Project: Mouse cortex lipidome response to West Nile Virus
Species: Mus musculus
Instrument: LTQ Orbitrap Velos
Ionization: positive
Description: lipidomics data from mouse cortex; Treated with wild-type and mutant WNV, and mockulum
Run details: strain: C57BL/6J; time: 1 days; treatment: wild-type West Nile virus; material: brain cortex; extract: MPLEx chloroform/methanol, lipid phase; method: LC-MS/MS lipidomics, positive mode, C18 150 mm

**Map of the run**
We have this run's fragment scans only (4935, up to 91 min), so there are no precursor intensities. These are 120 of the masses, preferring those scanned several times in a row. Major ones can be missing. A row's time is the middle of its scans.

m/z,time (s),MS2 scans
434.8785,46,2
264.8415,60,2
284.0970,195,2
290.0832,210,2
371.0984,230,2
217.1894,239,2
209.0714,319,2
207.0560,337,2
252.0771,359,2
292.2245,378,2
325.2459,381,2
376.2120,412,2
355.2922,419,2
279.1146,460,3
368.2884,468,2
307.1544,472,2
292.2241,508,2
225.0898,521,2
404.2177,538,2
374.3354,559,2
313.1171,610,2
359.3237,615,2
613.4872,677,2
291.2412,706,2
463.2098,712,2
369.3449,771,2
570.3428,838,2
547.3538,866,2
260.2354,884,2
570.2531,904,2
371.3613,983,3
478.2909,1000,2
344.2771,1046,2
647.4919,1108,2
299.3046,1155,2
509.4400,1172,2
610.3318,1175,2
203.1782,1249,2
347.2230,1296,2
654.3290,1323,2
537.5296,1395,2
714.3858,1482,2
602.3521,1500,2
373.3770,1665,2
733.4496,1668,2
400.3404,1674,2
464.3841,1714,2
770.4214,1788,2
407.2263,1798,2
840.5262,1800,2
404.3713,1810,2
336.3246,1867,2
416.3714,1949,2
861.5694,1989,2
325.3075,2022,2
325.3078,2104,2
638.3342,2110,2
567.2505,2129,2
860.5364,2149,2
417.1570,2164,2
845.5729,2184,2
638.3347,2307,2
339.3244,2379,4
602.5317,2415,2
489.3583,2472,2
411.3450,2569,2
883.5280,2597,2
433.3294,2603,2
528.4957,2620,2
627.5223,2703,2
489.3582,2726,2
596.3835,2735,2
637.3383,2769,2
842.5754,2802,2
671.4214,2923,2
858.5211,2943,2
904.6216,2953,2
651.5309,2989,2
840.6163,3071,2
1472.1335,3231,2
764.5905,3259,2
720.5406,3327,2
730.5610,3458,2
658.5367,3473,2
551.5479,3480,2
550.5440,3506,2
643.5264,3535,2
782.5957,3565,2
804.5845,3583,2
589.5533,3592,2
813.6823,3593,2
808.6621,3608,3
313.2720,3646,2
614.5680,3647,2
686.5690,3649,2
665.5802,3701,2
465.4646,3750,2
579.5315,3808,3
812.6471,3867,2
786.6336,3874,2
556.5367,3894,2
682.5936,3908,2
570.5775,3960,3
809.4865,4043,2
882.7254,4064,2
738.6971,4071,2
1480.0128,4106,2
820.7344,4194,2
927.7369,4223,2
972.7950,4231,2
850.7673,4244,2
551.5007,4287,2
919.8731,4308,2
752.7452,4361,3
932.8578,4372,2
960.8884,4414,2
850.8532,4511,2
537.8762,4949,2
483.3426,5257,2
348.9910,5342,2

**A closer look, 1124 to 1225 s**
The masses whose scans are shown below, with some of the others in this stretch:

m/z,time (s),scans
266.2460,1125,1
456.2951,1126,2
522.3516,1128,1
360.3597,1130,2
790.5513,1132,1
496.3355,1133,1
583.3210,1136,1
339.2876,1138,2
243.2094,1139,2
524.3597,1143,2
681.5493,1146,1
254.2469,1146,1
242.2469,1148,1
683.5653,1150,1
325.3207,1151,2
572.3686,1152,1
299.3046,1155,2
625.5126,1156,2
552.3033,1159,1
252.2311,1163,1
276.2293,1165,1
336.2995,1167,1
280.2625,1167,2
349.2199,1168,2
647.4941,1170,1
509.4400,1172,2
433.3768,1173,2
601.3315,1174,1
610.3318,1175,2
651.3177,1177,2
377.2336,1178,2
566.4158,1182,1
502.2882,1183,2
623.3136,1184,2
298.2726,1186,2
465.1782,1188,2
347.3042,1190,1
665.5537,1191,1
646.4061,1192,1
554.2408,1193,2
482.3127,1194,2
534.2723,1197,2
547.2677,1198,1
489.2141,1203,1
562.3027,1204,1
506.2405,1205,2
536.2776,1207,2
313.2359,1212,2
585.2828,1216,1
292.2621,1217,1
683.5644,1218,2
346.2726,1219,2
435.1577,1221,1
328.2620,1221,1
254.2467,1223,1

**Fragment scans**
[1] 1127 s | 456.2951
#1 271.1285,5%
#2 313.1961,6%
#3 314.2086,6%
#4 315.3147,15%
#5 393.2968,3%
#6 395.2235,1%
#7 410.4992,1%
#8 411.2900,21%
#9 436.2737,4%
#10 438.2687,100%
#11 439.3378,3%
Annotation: Tentative composition C25H38N5O3+. Some main peaks are unassigned, so the spectrum may be mixed.

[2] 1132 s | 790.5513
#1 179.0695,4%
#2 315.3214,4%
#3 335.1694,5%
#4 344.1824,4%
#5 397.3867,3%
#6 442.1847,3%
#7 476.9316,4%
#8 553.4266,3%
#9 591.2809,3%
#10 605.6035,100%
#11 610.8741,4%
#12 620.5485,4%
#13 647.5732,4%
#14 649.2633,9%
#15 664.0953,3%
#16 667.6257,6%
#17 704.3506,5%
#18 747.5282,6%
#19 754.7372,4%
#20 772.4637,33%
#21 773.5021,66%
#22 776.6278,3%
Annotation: Tentative composition C42H81NO10P+. This scan alone may not settle the call. (p = 0.66)

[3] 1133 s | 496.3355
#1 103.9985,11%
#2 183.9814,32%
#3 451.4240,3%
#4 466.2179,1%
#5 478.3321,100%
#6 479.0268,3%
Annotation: Ion formula C24H51NO7P+; adduct and structure open. May be an in-source fragment.

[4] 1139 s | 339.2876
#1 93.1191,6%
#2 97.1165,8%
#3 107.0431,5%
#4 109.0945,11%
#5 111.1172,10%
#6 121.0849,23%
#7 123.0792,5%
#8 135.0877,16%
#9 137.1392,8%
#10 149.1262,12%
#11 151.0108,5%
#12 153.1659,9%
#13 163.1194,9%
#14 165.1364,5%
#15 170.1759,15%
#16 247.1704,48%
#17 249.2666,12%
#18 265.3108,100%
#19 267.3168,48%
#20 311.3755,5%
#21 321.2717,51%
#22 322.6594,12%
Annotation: Ion formula C21H39O3+; adduct and structure open. This scan alone may not settle the call. Some main peaks are unassigned, so the spectrum may be mixed.

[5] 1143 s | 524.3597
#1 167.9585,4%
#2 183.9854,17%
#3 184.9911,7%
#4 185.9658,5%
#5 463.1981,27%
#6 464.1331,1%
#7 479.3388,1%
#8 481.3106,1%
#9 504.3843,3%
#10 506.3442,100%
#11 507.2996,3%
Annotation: Tentative composition C26H53NO7P+. The selected precursor is its M+2 isotope peak.

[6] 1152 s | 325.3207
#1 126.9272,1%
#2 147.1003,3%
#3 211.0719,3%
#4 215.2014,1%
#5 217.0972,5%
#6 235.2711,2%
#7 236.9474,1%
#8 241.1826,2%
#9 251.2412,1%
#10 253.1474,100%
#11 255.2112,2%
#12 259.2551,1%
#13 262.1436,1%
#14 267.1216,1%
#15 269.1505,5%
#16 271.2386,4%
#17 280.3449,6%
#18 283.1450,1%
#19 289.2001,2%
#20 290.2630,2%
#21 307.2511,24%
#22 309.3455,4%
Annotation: Tentative composition C20H41N2O+. This scan alone may not settle the call. Some main peaks are unassigned, so the spectrum may be mixed.

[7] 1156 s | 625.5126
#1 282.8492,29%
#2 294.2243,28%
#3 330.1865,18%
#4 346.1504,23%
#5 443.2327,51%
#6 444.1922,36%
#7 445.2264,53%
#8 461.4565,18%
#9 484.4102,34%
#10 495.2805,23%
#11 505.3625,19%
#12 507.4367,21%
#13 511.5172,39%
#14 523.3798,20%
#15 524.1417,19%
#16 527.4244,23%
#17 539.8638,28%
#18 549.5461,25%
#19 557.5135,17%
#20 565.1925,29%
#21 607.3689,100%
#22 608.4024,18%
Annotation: Tentative composition C36H69N2O6+. This ion alone may not settle the call.

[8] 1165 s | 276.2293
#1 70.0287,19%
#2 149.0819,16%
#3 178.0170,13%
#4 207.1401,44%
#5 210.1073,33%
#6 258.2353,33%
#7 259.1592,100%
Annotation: Tentative composition C16H31NNaO+. This ion alone may not settle the call. Some main peaks are unassigned, so the spectrum may be mixed.

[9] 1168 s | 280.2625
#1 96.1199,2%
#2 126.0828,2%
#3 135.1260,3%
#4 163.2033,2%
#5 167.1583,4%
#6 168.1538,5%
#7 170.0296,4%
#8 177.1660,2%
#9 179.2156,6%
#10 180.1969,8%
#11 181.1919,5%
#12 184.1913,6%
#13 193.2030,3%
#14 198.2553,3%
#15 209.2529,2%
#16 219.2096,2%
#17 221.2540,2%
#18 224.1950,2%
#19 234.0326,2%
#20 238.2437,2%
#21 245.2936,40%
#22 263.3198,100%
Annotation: Ion formula C18H34NO+; adduct and structure open. This scan alone may not settle the call. Some main peaks are unassigned, so the spectrum may be mixed.

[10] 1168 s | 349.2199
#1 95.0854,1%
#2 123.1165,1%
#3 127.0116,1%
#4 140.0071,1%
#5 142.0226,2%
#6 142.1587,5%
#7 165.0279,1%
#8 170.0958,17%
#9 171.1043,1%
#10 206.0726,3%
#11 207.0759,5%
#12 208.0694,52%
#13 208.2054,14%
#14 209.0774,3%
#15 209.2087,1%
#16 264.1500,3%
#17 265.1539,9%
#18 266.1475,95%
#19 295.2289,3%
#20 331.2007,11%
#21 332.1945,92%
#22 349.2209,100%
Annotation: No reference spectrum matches. Tentative formulas, best first: C16H30N4NaO3+, score 0.25. Precursor loses NH3 to 332.1945. By mass alone: 142.1587 C9H20N+.

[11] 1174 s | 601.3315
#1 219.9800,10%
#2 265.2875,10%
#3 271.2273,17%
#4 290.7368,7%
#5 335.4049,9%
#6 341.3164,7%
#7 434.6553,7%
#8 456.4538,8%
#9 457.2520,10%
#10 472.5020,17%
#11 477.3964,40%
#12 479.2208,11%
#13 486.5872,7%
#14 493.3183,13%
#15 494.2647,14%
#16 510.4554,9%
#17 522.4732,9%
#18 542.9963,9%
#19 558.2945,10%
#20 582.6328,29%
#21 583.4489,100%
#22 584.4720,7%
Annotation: Tentative composition C27H54O12P+. This ion alone may not settle the call.

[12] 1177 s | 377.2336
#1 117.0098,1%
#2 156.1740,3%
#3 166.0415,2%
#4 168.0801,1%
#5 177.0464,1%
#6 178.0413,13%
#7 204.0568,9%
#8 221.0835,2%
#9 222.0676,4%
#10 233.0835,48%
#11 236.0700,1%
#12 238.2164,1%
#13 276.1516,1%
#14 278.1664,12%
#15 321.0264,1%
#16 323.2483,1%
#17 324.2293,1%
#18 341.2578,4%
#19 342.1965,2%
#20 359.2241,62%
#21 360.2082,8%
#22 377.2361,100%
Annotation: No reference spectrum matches. Tentative formulas, best first: C22H34ClN2O+, score 0.57. Top candidate: [M+H]+ of C22H33ClN2O. Assuming C22H34ClN2O+: assigned ions: 360.2082 C22H31ClNO+, 359.2241 C22H32ClN2+, 341.2578 C22H33N2O+, 278.1664 C17H25ClN+, 233.0835 C13H14ClN2+, 222.0676 C12H13ClNO+, 204.0568 C12H11ClN+, 178.0413 C10H9ClN+, 156.1740 C10H22N+. Precursor loses NH3 to 360.2082, H2O to 359.2241.

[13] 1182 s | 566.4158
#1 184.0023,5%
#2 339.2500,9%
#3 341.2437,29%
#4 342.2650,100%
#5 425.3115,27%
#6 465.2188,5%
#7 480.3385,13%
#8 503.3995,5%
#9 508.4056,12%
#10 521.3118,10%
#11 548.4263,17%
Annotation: Tentative composition C29H61NO7P+. This scan alone may not settle the call.

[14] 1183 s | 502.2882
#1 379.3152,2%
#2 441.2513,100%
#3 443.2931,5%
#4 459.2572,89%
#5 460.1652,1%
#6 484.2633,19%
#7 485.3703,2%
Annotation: Ion formula C23H46NNaO7P+; adduct and structure open. This scan alone may not settle the call. Some main peaks are unassigned, so the spectrum may be mixed.

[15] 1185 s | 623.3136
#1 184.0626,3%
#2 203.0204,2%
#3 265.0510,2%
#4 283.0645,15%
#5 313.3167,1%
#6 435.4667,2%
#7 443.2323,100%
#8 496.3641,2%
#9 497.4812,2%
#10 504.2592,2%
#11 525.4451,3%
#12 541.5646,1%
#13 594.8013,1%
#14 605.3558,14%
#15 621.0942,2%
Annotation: A weak lead: LPI 18:0, C27H53O12P, [M+Na]+. This scan alone may not settle the call. (p = 0.69)

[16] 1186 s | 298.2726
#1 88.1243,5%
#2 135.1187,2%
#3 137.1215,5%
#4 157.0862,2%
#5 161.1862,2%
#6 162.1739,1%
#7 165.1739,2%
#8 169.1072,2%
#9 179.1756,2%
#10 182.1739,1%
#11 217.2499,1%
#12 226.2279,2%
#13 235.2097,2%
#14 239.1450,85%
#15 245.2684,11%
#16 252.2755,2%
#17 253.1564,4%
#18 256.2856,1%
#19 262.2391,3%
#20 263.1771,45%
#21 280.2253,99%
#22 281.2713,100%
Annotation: Ion formula C18H36NO2+; adduct and structure open. Some main peaks are unassigned, so the spectrum may be mixed.

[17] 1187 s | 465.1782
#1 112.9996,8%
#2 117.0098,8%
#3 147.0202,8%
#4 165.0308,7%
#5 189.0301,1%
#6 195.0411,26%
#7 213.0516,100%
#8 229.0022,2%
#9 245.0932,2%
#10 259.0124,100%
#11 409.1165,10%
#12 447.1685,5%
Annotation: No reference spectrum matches. Tentative formulas, best first: C20H35O8P2+, score 0.61. Top candidate: [M+H]+ of C20H34O8P2. Assuming C20H35O8P2+: fragment formulas: 447.1685 C20H33O7P2+, 409.1165 C16H27O8P2+, 259.0124 C6H13O7P2+, 195.0411 C6H12O5P+, 165.0308 C5H10O4P+, 147.0202 C5H8O3P+, 112.9996 CH6O4P+.

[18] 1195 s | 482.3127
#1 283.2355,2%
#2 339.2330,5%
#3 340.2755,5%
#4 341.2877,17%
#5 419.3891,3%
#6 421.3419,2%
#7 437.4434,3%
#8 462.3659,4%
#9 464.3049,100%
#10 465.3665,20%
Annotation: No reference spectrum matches. Formula: undetermined. Precursor loses H2O to 464.3049.

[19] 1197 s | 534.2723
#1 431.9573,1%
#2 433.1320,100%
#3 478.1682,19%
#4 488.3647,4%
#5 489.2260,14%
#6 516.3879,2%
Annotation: Tentative composition C34H36N3O3+. This scan alone may not settle the call. Some main peaks are unassigned, so the spectrum may be mixed.

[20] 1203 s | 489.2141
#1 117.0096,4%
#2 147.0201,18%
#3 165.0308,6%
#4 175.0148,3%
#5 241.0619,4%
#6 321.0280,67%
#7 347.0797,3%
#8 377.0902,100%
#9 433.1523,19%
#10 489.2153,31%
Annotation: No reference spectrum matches. Tentative formulas, best first: C23H39O7P2+, score 0.38; C28H35NaO4P+, score 0.09. Precursor loses C4H8 to 433.1523.

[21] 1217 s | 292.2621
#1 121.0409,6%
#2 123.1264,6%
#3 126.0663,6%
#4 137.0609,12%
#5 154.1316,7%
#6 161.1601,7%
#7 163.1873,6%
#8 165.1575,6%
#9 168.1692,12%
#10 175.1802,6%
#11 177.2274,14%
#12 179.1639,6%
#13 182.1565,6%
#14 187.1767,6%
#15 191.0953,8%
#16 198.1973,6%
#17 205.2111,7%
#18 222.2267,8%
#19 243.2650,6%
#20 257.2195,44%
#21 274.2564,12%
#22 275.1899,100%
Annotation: Tentative composition C19H34NO+. Some main peaks are unassigned, so the spectrum may be mixed.

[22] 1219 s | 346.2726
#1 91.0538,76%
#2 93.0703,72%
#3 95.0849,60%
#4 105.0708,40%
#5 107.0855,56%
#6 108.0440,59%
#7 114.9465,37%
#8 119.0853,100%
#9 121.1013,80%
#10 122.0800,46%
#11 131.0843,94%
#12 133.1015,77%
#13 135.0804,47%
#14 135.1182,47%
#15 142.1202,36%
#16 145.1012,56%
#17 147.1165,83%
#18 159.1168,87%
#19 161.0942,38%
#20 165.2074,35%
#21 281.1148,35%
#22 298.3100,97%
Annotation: Ion formula C22H36NO2+; adduct and structure open. This scan alone may not settle the call. (p = 0.94).
Peak assignments:
159.1168 C12H15+
147.1165 C11H15+
145.1012 C11H13+
135.0804 C9H11O+
133.1015 C10H13+
131.0843 C10H11+
121.1013 C9H13+
119.0853 C9H11+
108.0440 C6H6NO+
107.0855 C8H11+
95.0849 C7H11+
93.0703 C7H9+
91.0538 C7H7+

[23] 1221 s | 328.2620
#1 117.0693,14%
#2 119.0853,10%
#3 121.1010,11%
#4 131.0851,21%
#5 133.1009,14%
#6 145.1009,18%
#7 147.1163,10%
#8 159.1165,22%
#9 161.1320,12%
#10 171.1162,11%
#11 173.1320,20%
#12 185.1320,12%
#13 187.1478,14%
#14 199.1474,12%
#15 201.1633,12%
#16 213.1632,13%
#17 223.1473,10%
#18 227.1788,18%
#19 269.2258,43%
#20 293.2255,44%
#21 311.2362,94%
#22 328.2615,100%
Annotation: Tentative composition C22H34NO+. (p = 0.80).
Peak assignments:
328.2615 C22H34NO+ precursor
311.2362 C22H31O+ loss of NH3
293.2255 C22H29+ loss of H2O + NH3
269.2258 C20H29+ loss of C2H5NO
227.1788 C17H23+
213.1632 C16H21+
201.1633 C15H21+
199.1474 C15H19+
187.1478 C14H19+
185.1320 C14H17+
173.1320 C13H17+
171.1162 C13H15+
161.1320 C12H17+
159.1165 C12H15+
147.1163 C11H15+
145.1009 C11H13+
133.1009 C10H13+
131.0851 C10H11+
121.1010 C9H13+
119.0853 C9H11+
117.0693 C9H9+

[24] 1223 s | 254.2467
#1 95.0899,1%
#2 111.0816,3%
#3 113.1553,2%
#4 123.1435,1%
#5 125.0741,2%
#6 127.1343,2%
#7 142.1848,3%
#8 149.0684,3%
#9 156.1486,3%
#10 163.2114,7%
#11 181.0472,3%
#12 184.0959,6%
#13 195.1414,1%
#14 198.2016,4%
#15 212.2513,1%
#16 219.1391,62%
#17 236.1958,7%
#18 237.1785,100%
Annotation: Ion formula C16H32NO+; adduct and structure open. This scan alone may not settle the call. Some main peaks are unassigned, so the spectrum may be mixed.

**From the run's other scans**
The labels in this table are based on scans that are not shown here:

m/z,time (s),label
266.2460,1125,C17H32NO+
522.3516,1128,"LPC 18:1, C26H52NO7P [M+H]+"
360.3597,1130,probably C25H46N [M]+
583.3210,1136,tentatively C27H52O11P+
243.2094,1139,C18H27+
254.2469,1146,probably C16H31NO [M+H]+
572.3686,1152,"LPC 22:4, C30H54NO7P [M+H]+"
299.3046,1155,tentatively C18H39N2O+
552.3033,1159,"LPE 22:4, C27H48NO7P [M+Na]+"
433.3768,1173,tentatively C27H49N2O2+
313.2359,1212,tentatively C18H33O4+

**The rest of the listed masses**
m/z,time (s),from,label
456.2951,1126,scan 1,tentatively C25H38N5O3+ (the spectrum may be mixed)
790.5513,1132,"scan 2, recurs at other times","tentatively C42H81NO10P+ (perhaps background, or a peak's tail)"
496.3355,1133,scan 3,probably C24H51NO7P+
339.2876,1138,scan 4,probably C21H39O3+ (the spectrum may be mixed)
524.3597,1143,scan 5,perhaps an isotope peak of C26H53NO7P+
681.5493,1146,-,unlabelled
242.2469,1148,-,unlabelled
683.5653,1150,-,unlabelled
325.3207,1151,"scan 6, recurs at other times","tentatively C20H41N2O+ (the spectrum may be mixed) (perhaps background, or a peak's tail)"
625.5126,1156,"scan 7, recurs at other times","tentatively C36H69N2O6+ (perhaps background, or a peak's tail)"
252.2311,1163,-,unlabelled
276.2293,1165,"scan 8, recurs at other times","tentatively C16H31NNaO+ (the spectrum may be mixed) (perhaps background, or a peak's tail)"
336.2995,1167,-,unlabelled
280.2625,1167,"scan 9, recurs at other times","probably C18H34NO+ (the spectrum may be mixed) (perhaps background, or a peak's tail)"
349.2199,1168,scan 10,unlabelled
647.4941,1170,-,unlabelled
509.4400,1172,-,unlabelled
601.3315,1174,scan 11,tentatively C27H54O12P+
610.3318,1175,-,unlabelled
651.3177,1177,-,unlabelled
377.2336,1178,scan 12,unlabelled
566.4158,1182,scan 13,tentatively C29H61NO7P+
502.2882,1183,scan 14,probably C23H46NNaO7P+ (the spectrum may be mixed)
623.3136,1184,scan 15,"tentatively LPI 18:0, C27H53O12P [M+Na]+"
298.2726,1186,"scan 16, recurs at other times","probably C18H36NO2+ (the spectrum may be mixed) (perhaps background, or a peak's tail)"
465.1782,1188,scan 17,unlabelled
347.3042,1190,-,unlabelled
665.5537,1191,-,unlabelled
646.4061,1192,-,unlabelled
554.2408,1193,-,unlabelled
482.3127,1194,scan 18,unlabelled
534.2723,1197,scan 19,tentatively C34H36N3O3+ (the spectrum may be mixed)
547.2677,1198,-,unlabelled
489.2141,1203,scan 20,unlabelled
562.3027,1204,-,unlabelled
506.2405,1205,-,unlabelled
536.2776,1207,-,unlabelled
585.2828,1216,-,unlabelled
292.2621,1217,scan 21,tentatively C19H34NO+ (the spectrum may be mixed)
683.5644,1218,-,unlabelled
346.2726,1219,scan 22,probably C22H36NO2+
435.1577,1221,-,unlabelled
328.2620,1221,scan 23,tentatively C22H34NO+
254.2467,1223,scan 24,probably C16H32NO+ (the spectrum may be mixed)